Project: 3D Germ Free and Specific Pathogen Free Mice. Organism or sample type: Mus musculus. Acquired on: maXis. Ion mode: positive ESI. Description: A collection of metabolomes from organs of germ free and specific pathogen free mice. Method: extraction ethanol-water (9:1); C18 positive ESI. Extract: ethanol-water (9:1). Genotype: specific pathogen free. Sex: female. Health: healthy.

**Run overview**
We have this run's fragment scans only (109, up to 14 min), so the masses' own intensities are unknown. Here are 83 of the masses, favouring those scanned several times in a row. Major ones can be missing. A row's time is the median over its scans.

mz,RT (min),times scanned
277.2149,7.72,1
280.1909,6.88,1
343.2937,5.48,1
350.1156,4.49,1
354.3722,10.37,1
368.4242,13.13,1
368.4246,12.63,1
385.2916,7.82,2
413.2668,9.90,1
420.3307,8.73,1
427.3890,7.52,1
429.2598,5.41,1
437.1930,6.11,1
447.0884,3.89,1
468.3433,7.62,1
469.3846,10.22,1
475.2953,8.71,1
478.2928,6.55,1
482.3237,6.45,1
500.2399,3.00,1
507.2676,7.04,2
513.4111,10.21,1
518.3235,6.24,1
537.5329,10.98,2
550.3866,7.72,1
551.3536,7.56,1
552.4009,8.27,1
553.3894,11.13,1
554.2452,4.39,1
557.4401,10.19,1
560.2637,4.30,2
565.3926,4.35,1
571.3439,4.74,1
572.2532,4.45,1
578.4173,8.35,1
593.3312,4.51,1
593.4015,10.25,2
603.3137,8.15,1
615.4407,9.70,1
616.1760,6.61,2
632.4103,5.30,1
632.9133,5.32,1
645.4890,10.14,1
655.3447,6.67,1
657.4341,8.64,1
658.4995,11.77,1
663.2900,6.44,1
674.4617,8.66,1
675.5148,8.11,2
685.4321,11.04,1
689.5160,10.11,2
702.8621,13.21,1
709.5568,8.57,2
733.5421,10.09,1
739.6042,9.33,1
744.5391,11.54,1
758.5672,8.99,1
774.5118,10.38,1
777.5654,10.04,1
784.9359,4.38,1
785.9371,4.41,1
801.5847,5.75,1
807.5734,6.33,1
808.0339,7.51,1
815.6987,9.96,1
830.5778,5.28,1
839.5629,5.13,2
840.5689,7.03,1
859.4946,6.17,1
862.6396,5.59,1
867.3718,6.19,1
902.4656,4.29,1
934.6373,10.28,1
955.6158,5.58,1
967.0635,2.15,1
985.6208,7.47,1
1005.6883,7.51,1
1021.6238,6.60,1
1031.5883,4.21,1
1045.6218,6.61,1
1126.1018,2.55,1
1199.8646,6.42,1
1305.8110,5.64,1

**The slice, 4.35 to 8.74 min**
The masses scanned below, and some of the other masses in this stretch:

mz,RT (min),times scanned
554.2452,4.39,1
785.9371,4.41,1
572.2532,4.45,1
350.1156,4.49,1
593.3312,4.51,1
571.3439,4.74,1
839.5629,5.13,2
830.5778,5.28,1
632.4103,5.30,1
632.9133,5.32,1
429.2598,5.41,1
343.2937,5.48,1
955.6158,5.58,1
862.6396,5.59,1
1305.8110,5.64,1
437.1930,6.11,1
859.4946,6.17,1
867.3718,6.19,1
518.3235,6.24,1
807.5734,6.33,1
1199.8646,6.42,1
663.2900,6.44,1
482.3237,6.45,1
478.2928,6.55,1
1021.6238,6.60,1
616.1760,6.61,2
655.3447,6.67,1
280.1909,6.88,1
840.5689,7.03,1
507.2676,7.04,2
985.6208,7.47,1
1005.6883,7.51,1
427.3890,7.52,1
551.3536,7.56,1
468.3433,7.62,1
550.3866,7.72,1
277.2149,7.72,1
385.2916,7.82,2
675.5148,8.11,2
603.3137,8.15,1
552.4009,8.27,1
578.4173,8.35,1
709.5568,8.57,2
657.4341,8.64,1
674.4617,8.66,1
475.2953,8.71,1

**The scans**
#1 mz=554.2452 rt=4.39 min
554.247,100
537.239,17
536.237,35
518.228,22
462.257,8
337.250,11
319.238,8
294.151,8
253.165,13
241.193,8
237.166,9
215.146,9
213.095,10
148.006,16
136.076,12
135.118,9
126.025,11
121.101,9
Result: Mass differences fit H2O to 536.237. Low-mass fragments fit 121.101 C9H13+. No formula scored well. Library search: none.

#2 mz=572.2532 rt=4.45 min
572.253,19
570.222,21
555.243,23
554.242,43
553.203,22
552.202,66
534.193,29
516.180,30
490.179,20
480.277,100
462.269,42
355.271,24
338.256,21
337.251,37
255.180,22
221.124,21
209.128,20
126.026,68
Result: Mass differences fit H2O to 554.242. No formula scored well. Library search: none.

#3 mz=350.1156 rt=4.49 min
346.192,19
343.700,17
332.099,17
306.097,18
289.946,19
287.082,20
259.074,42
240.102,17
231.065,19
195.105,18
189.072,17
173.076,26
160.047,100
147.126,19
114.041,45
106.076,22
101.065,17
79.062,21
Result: [M+H]+ of C16H19N3O4S; a weak lead is Ampicillin, CC1(C)SC2C(NC(=O)C(N)c3ccccc3)C(=O)N2C1C(=O)O or something close to it.

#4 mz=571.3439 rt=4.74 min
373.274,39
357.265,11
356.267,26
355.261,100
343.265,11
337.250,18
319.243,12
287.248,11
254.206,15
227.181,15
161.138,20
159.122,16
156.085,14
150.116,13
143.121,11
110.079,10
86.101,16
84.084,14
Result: Tentative composition C30H51O10+. A better scan would help confirm this. Some main peaks are unassigned, so the spectrum may be mixed.

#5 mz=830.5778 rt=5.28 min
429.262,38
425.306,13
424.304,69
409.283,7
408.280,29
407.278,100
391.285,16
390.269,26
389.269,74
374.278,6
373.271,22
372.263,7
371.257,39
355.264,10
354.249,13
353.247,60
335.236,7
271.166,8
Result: Tentative composition C48H80NO10+. Another ion of the same compound would help confirm this.
Assigned peaks:
  429.262: C26H37O5+
  424.304: C24H42NO5+
  407.278: C24H39O5+
  391.285: C24H39O4+
  389.269: C24H37O4+
  371.257: C24H35O3+
  355.264: C24H35O2+
  353.247: C24H33O2+
  335.236: C24H31O+

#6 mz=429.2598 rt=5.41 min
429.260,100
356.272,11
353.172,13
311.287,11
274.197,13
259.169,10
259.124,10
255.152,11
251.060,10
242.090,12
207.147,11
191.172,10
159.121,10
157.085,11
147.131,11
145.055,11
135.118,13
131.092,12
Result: Tentative composition C24H38NaO5+. A better scan would help confirm this.

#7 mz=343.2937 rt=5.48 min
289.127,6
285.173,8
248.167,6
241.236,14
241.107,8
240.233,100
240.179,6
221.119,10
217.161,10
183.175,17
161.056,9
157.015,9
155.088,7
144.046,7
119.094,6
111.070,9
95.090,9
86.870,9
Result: Tentative composition C19H39N2O3+. Likely class: Carboxylic acids and derivatives.
Assigned peaks:
  240.233: C15H30NO+
  183.175: C12H23O+

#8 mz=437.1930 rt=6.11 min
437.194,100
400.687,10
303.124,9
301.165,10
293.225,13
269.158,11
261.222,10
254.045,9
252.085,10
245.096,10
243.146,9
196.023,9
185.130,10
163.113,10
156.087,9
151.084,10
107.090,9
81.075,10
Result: Tentative composition C24H30NaO6+. A better scan would help confirm this.

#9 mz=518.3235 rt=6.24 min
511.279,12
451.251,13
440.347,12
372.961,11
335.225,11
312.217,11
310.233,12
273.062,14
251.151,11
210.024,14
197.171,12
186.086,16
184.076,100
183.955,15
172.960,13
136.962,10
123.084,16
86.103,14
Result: Tentative composition C26H49NO7P+. Likely class: Glycerophospholipids.
Assigned peaks:
  335.225: C23H29NO+•
  312.217: C17H30NO4+
  251.151: C14H21NO3+•
  184.076: C12H10NO+

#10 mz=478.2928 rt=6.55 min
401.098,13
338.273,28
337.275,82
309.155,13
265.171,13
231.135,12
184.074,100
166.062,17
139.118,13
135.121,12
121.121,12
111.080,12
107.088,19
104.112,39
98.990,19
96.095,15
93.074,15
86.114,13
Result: Tentative composition C23H45NO7P+.

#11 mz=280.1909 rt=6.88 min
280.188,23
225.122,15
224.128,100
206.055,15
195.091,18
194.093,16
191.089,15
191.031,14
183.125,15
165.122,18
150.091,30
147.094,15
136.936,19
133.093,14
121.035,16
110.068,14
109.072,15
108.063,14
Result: C16H26NO3+; most likely C16H25NO3 as [M+H]+. No structure assigned. Some main peaks are unassigned, so the spectrum may be mixed.

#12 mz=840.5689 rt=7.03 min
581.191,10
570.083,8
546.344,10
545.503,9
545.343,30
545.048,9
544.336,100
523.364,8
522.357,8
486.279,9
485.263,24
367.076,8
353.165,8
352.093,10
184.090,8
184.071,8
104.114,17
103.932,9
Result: Tentative composition C46H83NO10P+. A better scan would help confirm this.
Assigned peaks:
  545.503: C33H70O3P+
  545.343: C25H54O10P+
  523.364: C30H51O7+
  522.357: C26H53NO7P+
  352.093: C16H19NO6P+

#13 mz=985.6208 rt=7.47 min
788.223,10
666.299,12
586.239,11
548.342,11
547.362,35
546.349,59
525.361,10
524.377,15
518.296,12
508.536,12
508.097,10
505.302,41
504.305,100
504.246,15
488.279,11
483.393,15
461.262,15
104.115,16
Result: Tentative composition C46H96N2NaO14P2+. A better scan would help confirm this.
Assigned peaks:
  586.239: C20H46NO14P2+

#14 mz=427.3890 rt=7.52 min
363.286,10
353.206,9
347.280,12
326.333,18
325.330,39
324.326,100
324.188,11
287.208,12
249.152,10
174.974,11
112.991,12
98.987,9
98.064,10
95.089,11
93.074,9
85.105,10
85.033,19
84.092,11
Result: C25H51N2O3+; most likely C25H50N2O3 as [M+H]+. No structure assigned. Some main peaks are unassigned, so the spectrum may be mixed.

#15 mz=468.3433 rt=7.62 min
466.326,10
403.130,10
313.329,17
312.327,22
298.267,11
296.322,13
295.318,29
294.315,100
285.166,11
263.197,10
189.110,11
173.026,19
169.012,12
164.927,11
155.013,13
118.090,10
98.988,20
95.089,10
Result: Tentative composition C23H51NO6P+.

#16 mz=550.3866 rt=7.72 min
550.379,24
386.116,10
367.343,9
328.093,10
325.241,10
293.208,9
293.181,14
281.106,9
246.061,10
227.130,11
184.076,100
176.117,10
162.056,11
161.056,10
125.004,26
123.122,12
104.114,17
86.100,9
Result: C28H57NO7P+; most likely C28H56NO7P as [M+H]+. No structure assigned. Likely class: Glycerophospholipids.
Assigned peaks:
  227.130: C15H17NO+•
  184.076: C12H10NO+

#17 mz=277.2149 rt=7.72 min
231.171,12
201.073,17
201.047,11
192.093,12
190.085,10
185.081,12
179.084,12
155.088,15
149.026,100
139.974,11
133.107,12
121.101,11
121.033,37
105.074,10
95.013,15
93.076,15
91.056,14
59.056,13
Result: Low-mass fragments fit 121.101 C9H13+, 95.013 C5H3O2+. No formula scored well. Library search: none.

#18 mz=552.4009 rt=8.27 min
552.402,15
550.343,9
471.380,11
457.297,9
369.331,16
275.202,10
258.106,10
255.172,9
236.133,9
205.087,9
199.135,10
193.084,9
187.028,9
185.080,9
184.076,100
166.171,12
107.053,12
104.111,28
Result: C28H59NO7P+; most likely C28H58NO7P as [M+H]+. No structure assigned. Likely class: Glycerophospholipids.
Assigned peaks:
  552.402: C28H59NO7P+ (precursor)
  275.202: C18H27O2+
  255.172: C11H28O4P+
  205.087: C12H13O3+
  199.135: C14H17N+•
  184.076: C12H10NO+

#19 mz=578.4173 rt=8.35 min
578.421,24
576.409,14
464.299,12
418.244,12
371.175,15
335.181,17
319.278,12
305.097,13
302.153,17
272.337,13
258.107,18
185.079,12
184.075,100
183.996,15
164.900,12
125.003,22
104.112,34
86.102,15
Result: C30H61NO7P+; most likely C30H60NO7P as [M+H]+. No structure assigned.

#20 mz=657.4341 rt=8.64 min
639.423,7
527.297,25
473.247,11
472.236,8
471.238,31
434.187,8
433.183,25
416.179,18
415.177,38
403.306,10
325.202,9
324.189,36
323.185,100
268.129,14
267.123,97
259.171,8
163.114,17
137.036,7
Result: Tentatively CC(C)(C)c1cc(CCC(=O)OCC(CO)(CO)COC(=O)CCc2cc(C(C)(C)C)c(O)c(C(C)(C)C)c2)cc(C(C)(C)C)c1O (C39H60O8, [M+H]+). Likely class: Benzene and substituted derivatives.
Chance of each structure for C39H60O8 [M+H]+:
  CC(C)(C)c1cc(CCC(=O)OCC(CO)(CO)COC(=O)CCc2cc(C(C)(C)C)c(O)c(C(C)(C)C)c2)cc(C(C)(C)C)c1O, p=60%
  CC(C)(C)c1cc(CCC(=O)OCC(C)(COC(=O)CCc2cc(C(C)(C)C)c(O)c(C(C)(C)C)c2)C(O)O)cc(C(C)(C)C)c1O, p=7%
  not listed, p=33%
Assigned peaks:
  639.423: C39H59O7+
  471.238: C27H35O7+
  415.177: C23H27O7+
  403.306: C22H43O6+
  325.202: C18H29O5+
  323.185: C18H27O5+
  268.129: C14H20O5+•
  267.123: C14H19O5+
  259.171: C17H23O2+

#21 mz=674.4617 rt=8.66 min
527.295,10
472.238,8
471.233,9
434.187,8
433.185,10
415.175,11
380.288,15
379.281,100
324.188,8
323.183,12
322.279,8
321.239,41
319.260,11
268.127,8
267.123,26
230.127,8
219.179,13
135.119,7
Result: Elutes with scan 20, and together they fit one molecule, C39H60O8, as [M+H]+ there and [M+NH4]+ here. The ion is then C39H64NO8+.

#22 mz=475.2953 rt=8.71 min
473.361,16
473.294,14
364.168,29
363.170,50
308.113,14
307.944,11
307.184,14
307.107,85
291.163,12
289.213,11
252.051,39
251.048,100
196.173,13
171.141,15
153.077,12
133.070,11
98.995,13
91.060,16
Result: Tentative composition C28H44O4P+. A better scan would help confirm this.

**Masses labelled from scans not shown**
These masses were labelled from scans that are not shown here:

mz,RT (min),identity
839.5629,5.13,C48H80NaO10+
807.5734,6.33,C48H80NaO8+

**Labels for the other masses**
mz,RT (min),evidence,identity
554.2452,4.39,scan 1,unknown
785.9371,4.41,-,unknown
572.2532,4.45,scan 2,unknown
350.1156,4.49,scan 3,"tentatively Ampicillin or an isomer, C16H19N3O4S [M+H]+"
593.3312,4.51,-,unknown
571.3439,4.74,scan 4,tentatively C30H51O10+ (the spectrum may be mixed)
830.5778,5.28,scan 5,tentatively C48H80NO10+
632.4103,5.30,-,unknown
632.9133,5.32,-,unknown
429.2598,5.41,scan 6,tentatively C24H38NaO5+
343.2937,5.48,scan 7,tentatively C19H39N2O3+
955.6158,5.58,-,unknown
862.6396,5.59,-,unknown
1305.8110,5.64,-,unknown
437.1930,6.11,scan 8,tentatively C24H30NaO6+
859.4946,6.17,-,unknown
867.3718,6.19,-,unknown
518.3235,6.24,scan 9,tentatively C26H49NO7P+
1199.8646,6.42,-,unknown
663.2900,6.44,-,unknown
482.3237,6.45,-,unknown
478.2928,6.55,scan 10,tentatively C23H45NO7P+
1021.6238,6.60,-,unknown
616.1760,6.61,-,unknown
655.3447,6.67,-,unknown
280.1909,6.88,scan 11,probably C16H25NO3 [M+H]+ (the spectrum may be mixed)
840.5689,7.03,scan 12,tentatively C46H83NO10P+
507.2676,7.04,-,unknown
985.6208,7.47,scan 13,tentatively C46H96N2NaO14P2+
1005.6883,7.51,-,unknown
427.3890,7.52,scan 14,probably C25H50N2O3 [M+H]+ (the spectrum may be mixed)
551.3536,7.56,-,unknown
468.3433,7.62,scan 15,tentatively C23H51NO6P+
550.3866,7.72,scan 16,probably C28H56NO7P [M+H]+
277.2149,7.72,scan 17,unknown
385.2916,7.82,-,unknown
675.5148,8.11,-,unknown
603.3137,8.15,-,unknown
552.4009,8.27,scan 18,probably C28H58NO7P [M+H]+
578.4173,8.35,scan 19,probably C30H60NO7P [M+H]+
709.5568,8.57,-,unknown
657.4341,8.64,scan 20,"tentatively CC(C)(C)c1cc(CCC(=O)OCC(CO)(CO)COC(=O)CCc2cc(C(C)(C)C)c(O)c(C(C)(C)C)c2)cc(C(C)(C)C)c1O, C39H60O8 [M+H]+, usually a lab contaminant"
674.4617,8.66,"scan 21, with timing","probably [M+NH4]+ of the molecule that gives 657.4341 (C39H60O8), usually a lab contaminant"
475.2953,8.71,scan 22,tentatively C28H44O4P+

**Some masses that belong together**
- At 8.64 min, 2 masses probably come from one molecule, tentatively CC(C)(C)c1cc(CCC(=O)OCC(CO)(CO)COC(=O)CCc2cc(C(C)(C)C)c(O)c(C(C)(C)C)c2)cc(C(C)(C)C)c1O (C39H60O8), usually a lab contaminant: 657.4341 [M+H]+ and 674.4617 [M+NH4]+.